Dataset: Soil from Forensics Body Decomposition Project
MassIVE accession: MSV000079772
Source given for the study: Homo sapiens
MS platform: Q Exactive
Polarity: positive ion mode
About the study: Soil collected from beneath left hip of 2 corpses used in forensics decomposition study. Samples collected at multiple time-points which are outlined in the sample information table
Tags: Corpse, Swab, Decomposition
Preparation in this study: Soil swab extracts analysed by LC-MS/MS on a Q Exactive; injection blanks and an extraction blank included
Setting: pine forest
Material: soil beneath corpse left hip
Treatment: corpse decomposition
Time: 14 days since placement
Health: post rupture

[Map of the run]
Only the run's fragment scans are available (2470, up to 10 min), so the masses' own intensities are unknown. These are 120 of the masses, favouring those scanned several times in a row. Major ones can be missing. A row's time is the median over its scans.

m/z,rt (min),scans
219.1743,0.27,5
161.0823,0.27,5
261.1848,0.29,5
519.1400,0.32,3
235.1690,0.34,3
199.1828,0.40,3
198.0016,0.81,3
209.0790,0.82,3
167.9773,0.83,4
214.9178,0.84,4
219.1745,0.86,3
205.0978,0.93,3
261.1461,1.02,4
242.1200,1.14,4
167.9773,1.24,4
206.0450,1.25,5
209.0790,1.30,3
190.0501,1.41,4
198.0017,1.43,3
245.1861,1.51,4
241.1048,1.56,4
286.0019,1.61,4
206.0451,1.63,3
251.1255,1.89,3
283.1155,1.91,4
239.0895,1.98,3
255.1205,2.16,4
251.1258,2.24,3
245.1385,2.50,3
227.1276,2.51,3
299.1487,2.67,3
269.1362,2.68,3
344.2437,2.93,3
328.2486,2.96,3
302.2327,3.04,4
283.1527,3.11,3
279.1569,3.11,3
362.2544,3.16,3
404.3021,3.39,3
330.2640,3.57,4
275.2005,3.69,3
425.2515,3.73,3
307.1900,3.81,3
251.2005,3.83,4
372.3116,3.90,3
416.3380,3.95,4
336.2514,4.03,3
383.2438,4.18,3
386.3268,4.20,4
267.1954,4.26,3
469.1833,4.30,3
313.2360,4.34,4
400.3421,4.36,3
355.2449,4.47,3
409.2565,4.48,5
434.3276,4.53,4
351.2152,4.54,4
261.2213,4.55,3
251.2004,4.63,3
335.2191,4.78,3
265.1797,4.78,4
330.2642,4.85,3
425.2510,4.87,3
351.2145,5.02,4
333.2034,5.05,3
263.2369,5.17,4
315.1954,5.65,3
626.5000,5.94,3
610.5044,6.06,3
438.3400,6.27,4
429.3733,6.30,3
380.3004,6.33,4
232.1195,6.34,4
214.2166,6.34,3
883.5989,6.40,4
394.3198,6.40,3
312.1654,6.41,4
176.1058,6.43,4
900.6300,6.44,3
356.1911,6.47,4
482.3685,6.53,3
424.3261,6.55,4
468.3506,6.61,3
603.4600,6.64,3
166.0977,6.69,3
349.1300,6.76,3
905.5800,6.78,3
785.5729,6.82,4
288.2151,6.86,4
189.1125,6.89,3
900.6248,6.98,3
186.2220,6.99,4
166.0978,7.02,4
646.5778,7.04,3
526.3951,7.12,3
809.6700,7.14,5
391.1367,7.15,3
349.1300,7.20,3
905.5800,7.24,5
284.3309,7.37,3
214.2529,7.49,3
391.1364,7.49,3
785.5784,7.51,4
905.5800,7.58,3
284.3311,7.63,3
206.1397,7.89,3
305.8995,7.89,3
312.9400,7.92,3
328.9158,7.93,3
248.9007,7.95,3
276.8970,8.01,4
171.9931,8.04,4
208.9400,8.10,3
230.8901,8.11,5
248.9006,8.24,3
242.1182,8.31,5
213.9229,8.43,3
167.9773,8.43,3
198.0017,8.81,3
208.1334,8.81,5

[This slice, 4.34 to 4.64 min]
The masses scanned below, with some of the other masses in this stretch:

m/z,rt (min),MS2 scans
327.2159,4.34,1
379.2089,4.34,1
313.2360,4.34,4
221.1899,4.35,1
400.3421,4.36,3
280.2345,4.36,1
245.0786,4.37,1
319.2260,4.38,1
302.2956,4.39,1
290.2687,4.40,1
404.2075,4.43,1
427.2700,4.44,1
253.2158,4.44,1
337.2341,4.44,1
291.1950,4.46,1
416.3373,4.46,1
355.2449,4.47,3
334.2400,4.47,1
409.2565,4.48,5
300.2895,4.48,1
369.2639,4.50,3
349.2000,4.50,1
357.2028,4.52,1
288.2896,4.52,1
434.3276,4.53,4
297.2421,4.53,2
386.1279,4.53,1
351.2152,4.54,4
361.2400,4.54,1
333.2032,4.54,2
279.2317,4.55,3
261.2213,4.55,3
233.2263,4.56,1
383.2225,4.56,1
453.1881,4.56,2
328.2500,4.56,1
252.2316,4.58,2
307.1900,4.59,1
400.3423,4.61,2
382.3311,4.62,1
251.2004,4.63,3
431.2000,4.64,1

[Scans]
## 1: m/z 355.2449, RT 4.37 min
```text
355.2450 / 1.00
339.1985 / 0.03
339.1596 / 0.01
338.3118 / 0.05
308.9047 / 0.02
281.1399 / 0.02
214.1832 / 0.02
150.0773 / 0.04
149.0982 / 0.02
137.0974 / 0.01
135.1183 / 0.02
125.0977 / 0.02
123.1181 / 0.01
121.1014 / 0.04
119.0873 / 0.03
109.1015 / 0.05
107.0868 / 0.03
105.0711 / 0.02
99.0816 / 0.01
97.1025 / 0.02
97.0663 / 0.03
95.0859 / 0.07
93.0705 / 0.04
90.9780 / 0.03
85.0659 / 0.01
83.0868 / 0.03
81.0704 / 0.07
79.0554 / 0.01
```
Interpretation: Composition C18H36NaO5+; not identified further. This ion alone may not settle the call.

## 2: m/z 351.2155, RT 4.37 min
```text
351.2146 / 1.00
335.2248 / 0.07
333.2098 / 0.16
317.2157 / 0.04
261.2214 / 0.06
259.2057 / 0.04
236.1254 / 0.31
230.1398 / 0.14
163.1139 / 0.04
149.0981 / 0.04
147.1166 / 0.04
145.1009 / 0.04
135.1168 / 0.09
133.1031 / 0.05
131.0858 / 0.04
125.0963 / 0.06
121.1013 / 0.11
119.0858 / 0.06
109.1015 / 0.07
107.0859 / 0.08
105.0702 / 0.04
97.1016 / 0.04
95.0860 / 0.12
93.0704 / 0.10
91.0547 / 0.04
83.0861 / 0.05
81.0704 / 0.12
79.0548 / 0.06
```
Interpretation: Tentative composition C20H31O5+.
Fragment ions: 351.2146 C20H31O5+ precursor | 261.2214 C18H29O+ | 259.2057 C18H27O+ | 147.1166 C11H15+ | 145.1009 C11H13+ | 131.0858 C10H11+ | 125.0963 C8H13O+ | 119.0858 C9H11+ | 109.1015 C8H13+ | 107.0859 C8H11+ | 105.0702 C8H9+ | 97.1016 C7H13+ | 95.0860 C7H11+ | 93.0704 C7H9+ | 91.0547 C7H7+ | 83.0861 C6H11+ | 81.0704 C6H9+ | 79.0548 C6H7+

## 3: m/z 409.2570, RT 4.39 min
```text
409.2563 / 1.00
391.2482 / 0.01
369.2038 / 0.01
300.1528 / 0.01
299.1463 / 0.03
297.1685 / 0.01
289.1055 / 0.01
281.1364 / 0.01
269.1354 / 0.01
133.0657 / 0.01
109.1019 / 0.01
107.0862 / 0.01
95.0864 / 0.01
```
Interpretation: Tentative composition C23H37O6+. A better scan would help confirm this.

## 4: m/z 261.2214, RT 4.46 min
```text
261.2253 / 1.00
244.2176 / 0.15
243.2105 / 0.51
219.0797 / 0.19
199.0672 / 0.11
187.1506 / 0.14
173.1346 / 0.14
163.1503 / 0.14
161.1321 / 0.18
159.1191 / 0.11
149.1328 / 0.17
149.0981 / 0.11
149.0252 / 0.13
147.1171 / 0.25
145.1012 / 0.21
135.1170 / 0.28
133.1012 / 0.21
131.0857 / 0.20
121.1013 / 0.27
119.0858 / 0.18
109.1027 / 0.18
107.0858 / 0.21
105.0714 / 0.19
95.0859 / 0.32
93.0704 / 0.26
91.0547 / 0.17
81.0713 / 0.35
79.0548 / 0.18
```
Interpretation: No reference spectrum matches. Formula: undetermined. Neutral losses: H2O to 243.2105. Low-mass fragments fit 161.1321 C12H17+, 149.1328 C11H17+, 147.1171 C11H15+, 145.1012 C11H13+, 131.0857 C10H11+, 119.0858 C9H11+, 107.0858 C8H11+, 95.0859 C7H11+, 93.0704 C7H9+, 91.0547 C7H7+, 79.0548 C6H7+.

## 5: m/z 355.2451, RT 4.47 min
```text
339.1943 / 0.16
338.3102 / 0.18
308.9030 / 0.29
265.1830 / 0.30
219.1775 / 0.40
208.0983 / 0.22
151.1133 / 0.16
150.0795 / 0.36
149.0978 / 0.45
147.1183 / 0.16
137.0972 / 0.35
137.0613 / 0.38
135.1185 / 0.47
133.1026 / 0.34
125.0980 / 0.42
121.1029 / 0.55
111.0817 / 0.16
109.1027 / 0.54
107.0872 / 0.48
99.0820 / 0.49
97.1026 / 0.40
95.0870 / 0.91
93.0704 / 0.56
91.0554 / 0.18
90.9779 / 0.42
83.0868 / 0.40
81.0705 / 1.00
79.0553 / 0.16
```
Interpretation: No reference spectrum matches. Formula: undetermined. Low-mass fragments fit 137.0972 C9H13O+, 111.0817 C7H11O+, 93.0704 C7H9+, 91.0554 C7H7+, 81.0705 C6H9+, 79.0553 C6H7+.

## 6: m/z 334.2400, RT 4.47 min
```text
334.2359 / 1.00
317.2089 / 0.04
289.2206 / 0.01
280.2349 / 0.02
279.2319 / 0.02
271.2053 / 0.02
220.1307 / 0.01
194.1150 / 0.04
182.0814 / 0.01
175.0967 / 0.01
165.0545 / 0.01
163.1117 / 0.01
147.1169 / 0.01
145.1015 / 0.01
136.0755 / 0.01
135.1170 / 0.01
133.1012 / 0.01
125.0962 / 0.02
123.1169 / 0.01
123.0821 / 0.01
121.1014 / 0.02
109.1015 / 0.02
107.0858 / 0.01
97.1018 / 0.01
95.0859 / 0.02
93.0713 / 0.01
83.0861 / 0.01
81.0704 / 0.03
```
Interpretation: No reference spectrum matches. Formula: undetermined. Neutral losses: CH3NO to 289.2206. Low-mass fragments fit 147.1169 C11H15+, 145.1015 C11H13+, 123.1169 C9H15+, 109.1015 C8H13+, 107.0858 C8H11+, 97.1018 C7H13+, 95.0859 C7H11+, 83.0861 C6H11+, 81.0704 C6H9+.

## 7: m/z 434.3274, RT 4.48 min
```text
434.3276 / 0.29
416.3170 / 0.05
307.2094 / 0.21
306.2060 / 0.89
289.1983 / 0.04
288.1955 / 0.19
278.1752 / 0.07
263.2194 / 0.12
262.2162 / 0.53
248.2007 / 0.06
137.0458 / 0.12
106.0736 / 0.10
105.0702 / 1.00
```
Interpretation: Likely formula C26H43NO4 ([M+H]+, ion C26H44NO4+).
Fragment ions: 434.3276 C26H44NO4+ precursor | 416.3170 C26H42NO3+ | 306.2060 C18H28NO3+ | 288.1955 C18H26NO2+ | 278.1752 C16H24NO3+ | 262.2162 C17H28NO+ | 248.2007 C16H26NO+ | 105.0702 C8H9+

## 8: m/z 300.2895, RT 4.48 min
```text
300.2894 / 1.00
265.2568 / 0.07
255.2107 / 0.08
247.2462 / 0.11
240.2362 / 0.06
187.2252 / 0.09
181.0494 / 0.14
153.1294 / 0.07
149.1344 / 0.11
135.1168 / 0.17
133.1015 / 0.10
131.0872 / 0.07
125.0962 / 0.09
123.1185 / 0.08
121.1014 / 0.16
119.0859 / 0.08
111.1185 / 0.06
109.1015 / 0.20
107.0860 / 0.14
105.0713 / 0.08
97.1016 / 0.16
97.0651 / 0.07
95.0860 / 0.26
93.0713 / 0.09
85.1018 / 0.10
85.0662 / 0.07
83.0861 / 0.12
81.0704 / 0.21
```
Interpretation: Tentatively the lipid FA 18:1 (C18H34O2, [M+NH4]+).

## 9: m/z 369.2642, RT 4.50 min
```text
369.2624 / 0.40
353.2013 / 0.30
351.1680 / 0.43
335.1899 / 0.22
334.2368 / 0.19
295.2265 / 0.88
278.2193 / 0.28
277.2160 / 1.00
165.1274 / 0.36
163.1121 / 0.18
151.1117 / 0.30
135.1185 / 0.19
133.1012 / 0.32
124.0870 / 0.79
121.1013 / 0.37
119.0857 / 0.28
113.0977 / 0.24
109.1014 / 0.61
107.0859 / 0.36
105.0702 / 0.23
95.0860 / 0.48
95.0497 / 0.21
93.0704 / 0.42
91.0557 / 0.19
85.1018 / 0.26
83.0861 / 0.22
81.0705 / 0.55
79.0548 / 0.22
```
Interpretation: Composition C21H37O5+; not identified further. A better scan would help confirm this.
Fragment ions: 369.2624 C21H37O5+ precursor | 295.2265 C18H31O3+ | 277.2160 C18H29O2+ | 165.1274 C11H17O+ | 163.1121 C11H15O+ | 151.1117 C10H15O+ | 119.0857 C9H11+ | 109.1014 C8H13+ | 107.0859 C8H11+ | 105.0702 C8H9+ | 95.0860 C7H11+ | 95.0497 C6H7O+ | 93.0704 C7H9+ | 85.1018 C6H13+ | 83.0861 C6H11+ | 81.0705 C6H9+ | 79.0548 C6H7+

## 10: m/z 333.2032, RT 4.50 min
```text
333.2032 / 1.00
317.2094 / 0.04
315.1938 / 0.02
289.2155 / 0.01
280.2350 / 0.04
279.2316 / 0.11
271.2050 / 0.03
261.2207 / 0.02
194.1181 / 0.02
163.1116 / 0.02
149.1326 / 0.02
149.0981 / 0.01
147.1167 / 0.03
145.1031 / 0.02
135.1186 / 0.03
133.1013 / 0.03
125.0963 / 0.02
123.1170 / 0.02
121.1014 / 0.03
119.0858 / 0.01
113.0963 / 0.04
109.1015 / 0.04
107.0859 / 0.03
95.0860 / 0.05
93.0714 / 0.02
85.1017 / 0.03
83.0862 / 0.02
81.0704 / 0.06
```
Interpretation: Likely formula C18H30O4 ([M+Na]+, ion C18H30NaO4+).
Fragment ions: 333.2032 C18H30NaO4+ precursor | 315.1938 C18H28NaO3+ | 289.2155 C17H30NaO2+ | 271.2050 C17H28NaO+ | 163.1116 C11H15O+ | 149.1326 C11H17+ | 147.1167 C11H15+ | 125.0963 C8H13O+ | 123.1170 C9H15+ | 119.0858 C9H11+ | 113.0963 C7H13O+ | 109.1015 C8H13+ | 107.0859 C8H11+ | 95.0860 C7H11+ | 85.1017 C6H13+ | 83.0862 C6H11+ | 81.0704 C6H9+

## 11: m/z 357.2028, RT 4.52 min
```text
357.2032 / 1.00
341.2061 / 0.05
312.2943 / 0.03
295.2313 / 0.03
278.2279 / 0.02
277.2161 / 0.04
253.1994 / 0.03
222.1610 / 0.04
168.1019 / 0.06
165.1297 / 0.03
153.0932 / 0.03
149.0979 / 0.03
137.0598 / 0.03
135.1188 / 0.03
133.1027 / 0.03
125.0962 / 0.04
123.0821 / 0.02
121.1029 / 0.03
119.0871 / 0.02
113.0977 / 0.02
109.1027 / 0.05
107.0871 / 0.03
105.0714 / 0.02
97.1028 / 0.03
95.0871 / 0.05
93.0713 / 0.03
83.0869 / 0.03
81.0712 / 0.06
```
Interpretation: Tentative composition C20H30NaO4+. A better scan would help confirm this.

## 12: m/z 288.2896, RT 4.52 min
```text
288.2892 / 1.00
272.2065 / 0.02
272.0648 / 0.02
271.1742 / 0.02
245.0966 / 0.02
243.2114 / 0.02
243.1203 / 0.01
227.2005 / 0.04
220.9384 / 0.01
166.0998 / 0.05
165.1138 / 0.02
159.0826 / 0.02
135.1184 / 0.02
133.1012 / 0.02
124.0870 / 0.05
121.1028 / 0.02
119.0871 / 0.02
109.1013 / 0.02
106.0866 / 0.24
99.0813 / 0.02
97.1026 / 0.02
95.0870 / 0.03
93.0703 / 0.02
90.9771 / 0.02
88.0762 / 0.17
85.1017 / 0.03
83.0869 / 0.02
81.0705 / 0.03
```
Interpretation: Composition C17H38NO2+; not identified further.
Fragment ions: 288.2892 C17H38NO2+ precursor | 109.1013 C8H13+ | 106.0866 C4H12NO2+ | 99.0813 C6H11O+ | 93.0703 C7H9+ | 88.0762 C4H10NO+ | 85.1017 C6H13+ | 81.0705 C6H9+

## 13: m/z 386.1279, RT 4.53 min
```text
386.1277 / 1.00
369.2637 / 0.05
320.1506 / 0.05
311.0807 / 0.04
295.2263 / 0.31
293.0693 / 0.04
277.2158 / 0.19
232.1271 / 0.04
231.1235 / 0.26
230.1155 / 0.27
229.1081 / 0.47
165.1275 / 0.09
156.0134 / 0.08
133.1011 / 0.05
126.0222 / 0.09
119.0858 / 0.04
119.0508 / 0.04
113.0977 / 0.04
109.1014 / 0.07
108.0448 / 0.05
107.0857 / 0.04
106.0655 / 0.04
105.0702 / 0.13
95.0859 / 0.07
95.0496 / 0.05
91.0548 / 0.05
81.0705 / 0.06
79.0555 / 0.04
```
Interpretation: Tentative composition C18H20N5O3S+.
Ranked candidates for C18H19N5O3S [M+H]+: COc1ccc(C)c(Nc2nccnc2NS(=O)(=O)c2cccc(N)c2)c1, p=13% | something else, p=87%
Fragment ions: 386.1277 C18H20N5O3S+ precursor | 320.1506 C18H18N5O+ | 231.1235 C12H15N4O+ | 230.1155 C12H14N4O+• | 229.1081 C12H13N4O+ | 126.0222 C2H8NO3S+ | 119.0858 C9H11+ | 109.1014 C8H13+ | 108.0448 C6H6NO+ | 107.0857 C8H11+ | 106.0655 C7H8N+ | 105.0702 C8H9+ | 95.0859 C7H11+ | 95.0496 C6H7O+ | 91.0548 C7H7+ | 81.0705 C6H9+

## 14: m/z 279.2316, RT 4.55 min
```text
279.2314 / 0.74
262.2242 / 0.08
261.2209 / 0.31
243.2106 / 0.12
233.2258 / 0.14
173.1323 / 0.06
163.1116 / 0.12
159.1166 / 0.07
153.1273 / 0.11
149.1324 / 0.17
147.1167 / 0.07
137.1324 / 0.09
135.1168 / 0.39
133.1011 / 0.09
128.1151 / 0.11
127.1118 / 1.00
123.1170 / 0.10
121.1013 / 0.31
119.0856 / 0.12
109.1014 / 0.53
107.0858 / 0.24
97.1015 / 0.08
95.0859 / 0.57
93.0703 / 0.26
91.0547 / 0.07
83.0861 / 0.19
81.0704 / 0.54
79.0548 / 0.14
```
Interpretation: Composition C18H31O2+; not identified further. Class: Fatty Acyls.
Fragment ions: 279.2314 C18H31O2+ precursor | 261.2209 C18H29O+ | 243.2106 C18H27+ | 233.2258 C17H29+ | 163.1116 C11H15O+ | 153.1273 C10H17O+ | 149.1324 C11H17+ | 147.1167 C11H15+ | 137.1324 C10H17+ | 127.1118 C8H15O+ | 123.1170 C9H15+ | 119.0856 C9H11+ | 109.1014 C8H13+ | 107.0858 C8H11+ | 97.1015 C7H13+ | 95.0859 C7H11+ | 93.0703 C7H9+ | 91.0547 C7H7+ | 83.0861 C6H11+ | 81.0704 C6H9+ | 79.0548 C6H7+

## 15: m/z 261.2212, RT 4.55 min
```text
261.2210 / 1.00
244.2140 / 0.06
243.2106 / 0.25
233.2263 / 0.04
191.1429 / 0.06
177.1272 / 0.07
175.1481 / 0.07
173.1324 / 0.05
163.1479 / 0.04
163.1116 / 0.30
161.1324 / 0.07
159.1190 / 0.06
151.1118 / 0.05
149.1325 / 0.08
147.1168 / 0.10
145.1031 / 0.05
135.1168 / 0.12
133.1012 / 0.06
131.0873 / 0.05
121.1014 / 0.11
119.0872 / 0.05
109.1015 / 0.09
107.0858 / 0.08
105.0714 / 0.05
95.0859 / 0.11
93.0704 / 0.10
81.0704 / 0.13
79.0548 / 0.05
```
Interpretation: Composition C18H29O+; not identified further.
Fragment ions: 261.2210 C18H29O+ precursor | 243.2106 C18H27+ | 233.2263 C17H29+ | 191.1429 C13H19O+ | 177.1272 C12H17O+ | 175.1481 C13H19+ | 173.1324 C13H17+ | 163.1479 C12H19+ | 163.1116 C11H15O+ | 161.1324 C12H17+ | 151.1118 C10H15O+ | 149.1325 C11H17+ | 147.1168 C11H15+ | 109.1015 C8H13+ | 107.0858 C8H11+ | 95.0859 C7H11+ | 93.0704 C7H9+ | 81.0704 C6H9+ | 79.0548 C6H7+

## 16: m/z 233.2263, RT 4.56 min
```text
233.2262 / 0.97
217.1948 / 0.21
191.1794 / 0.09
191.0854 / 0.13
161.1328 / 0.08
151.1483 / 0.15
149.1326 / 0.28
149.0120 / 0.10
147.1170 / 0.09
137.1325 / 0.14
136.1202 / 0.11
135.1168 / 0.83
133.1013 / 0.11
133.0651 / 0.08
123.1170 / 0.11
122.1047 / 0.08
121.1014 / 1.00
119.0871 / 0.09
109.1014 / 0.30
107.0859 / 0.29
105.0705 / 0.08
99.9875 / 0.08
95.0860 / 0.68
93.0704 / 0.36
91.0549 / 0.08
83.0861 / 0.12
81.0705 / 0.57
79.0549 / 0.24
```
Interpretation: Composition C17H29+; not identified further.
Ranked candidates for C17H30O [M+H-H2O]+: heptadeca-7,9,12-trien-6-ol, CCCCC=CCC=CC=CC(O)CCCCC, p=7% | C=CCCCCCC(O)C=CC=CCCCCC (in silico), p=4% | something else, p=89%
Fragment ions: 233.2262 C17H29+ precursor | 217.1948 C16H25+ | 191.1794 C14H23+ | 161.1328 C12H17+ | 151.1483 C11H19+ | 149.1326 C11H17+ | 147.1170 C11H15+ | 137.1325 C10H17+ | 123.1170 C9H15+ | 109.1014 C8H13+ | 107.0859 C8H11+ | 105.0705 C8H9+ | 95.0860 C7H11+ | 93.0704 C7H9+ | 91.0549 C7H7+ | 83.0861 C6H11+ | 81.0705 C6H9+ | 79.0549 C6H7+

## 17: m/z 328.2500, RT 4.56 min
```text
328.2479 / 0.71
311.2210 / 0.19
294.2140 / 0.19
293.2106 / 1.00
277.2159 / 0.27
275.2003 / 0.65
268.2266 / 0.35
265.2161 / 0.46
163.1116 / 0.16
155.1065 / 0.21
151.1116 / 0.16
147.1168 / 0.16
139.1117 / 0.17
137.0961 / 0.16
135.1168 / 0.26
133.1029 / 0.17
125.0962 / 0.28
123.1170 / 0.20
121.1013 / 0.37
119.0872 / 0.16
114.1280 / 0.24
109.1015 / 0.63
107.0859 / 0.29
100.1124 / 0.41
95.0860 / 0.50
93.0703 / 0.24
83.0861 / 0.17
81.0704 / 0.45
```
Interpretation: Comes out with scan 10, and together they fit one molecule, C18H30O4, as [M+Na]+ there and [M+NH4]+ here. So this ion is probably C18H34NO4+.
Fragment ions: 328.2479 C18H34NO4+ precursor | 311.2210 C18H31O4+ | 293.2106 C18H29O3+ | 275.2003 C18H27O2+ | 268.2266 C16H30NO2+ | 265.2161 C17H29O2+ | 163.1116 C11H15O+ | 155.1065 C9H15O2+ | 151.1116 C10H15O+ | 147.1168 C11H15+ | 139.1117 C9H15O+ | 137.0961 C9H13O+ | 125.0962 C8H13O+ | 123.1170 C9H15+ | 109.1015 C8H13+ | 107.0859 C8H11+ | 95.0860 C7H11+ | 93.0703 C7H9+ | 83.0861 C6H11+ | 81.0704 C6H9+

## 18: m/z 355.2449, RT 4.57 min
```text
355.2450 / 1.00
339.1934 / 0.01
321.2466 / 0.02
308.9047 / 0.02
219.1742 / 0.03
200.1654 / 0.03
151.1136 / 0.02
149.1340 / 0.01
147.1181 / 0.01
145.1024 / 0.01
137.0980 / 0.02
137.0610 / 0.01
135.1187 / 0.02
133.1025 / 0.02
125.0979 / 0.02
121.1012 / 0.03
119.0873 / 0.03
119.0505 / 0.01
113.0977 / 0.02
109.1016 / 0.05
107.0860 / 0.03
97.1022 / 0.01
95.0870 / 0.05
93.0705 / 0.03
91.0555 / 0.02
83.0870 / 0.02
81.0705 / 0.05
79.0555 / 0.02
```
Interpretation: Tentative composition C18H36NaO5+. This ion alone may not settle the call.

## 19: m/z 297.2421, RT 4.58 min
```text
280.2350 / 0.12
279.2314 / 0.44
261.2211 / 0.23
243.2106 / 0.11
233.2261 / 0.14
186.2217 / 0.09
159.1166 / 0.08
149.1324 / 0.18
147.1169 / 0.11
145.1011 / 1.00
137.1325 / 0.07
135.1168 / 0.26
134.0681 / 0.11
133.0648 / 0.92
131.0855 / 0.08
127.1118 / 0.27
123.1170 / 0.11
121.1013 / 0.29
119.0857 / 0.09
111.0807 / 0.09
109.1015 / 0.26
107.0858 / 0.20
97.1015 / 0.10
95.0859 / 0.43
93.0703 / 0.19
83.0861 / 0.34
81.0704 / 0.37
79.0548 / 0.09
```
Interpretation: Tentative composition C18H33O3+. A better scan would help confirm this.
Fragment ions: 279.2314 C18H31O2+ | 261.2211 C18H29O+ | 243.2106 C18H27+ | 233.2261 C17H29+ | 159.1166 C12H15+ | 149.1324 C11H17+ | 147.1169 C11H15+ | 145.1011 C11H13+ | 137.1325 C10H17+ | 133.0648 C9H9O+ | 131.0855 C10H11+ | 127.1118 C8H15O+ | 123.1170 C9H15+ | 119.0857 C9H11+ | 111.0807 C7H11O+ | 109.1015 C8H13+ | 107.0858 C8H11+ | 97.1015 C7H13+ | 95.0859 C7H11+ | 93.0703 C7H9+ | 83.0861 C6H11+ | 81.0704 C6H9+ | 79.0548 C6H7+

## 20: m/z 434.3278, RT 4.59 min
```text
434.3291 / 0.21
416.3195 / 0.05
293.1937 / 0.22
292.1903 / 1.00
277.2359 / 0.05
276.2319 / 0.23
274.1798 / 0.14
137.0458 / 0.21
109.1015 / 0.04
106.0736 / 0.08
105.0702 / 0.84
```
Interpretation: Tentative composition C26H44NO4+.
Fragment ions: 434.3291 C26H44NO4+ precursor | 292.1903 C17H26NO3+ | 276.2319 C18H30NO+ | 274.1798 C17H24NO2+ | 109.1015 C8H13+ | 105.0702 C8H9+

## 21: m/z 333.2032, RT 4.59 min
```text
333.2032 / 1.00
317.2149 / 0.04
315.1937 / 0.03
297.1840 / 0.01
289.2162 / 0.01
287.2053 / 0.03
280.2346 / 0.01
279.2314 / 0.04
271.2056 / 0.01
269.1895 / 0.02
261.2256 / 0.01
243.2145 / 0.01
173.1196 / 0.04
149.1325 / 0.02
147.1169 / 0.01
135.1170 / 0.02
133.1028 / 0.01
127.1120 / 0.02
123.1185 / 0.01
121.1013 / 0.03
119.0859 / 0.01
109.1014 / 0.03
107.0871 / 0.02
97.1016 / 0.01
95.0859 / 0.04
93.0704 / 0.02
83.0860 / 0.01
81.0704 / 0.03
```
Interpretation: Likely formula C18H30O4 ([M+Na]+, ion C18H30NaO4+).

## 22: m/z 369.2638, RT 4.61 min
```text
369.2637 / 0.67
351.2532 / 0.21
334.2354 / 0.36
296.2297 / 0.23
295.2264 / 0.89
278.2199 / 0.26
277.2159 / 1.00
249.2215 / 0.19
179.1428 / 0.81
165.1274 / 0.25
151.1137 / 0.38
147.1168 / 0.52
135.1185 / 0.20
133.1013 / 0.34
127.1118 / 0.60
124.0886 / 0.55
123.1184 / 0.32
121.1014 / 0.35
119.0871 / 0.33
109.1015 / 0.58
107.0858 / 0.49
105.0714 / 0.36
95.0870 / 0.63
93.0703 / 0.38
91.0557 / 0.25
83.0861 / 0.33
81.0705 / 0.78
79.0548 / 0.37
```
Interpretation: Composition C21H37O5+; not identified further.
Fragment ions: 369.2637 C21H37O5+ precursor | 351.2532 C21H35O4+ | 295.2264 C18H31O3+ | 277.2159 C18H29O2+ | 249.2215 C17H29O+ | 179.1428 C12H19O+ | 165.1274 C11H17O+ | 147.1168 C11H15+ | 127.1118 C8H15O+ | 109.1015 C8H13+ | 107.0858 C8H11+ | 93.0703 C7H9+ | 83.0861 C6H11+ | 81.0705 C6H9+ | 79.0548 C6H7+

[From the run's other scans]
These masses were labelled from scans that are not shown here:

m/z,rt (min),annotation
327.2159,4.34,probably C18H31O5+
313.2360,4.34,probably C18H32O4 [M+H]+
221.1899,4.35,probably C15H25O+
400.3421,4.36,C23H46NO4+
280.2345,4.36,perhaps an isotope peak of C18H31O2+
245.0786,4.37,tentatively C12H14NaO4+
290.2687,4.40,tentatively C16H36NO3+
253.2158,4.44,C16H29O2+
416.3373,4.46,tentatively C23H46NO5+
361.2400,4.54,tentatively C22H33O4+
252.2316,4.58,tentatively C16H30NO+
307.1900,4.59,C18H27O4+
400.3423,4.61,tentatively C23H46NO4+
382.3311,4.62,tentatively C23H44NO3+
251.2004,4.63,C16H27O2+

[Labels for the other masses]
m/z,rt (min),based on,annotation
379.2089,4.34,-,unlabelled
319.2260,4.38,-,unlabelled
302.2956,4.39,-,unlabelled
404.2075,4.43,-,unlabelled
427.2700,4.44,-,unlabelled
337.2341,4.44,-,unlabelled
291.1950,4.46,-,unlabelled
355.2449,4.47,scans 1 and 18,probably C18H36NaO5+
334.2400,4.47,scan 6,unlabelled
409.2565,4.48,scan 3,tentatively C23H37O6+
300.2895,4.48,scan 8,"tentatively FA 18:1, C18H34O2 [M+NH4]+"
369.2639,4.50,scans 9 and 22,probably C21H37O5+
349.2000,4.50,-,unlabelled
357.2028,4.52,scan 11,tentatively C20H30NaO4+
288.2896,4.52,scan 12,C17H38NO2+
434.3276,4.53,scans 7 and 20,probably C26H43NO4 [M+H]+
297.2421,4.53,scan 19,tentatively C18H33O3+
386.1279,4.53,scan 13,tentatively C18H20N5O3S+
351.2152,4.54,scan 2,tentatively C20H31O5+
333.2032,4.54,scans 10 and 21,probably C18H30O4 [M+Na]+
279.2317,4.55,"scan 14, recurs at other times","C18H31O2+ (perhaps background, or a peak's tail)"
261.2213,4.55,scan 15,C18H29O+
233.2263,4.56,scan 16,C17H29+
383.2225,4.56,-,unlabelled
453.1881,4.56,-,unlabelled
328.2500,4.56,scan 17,C18H34NO4+
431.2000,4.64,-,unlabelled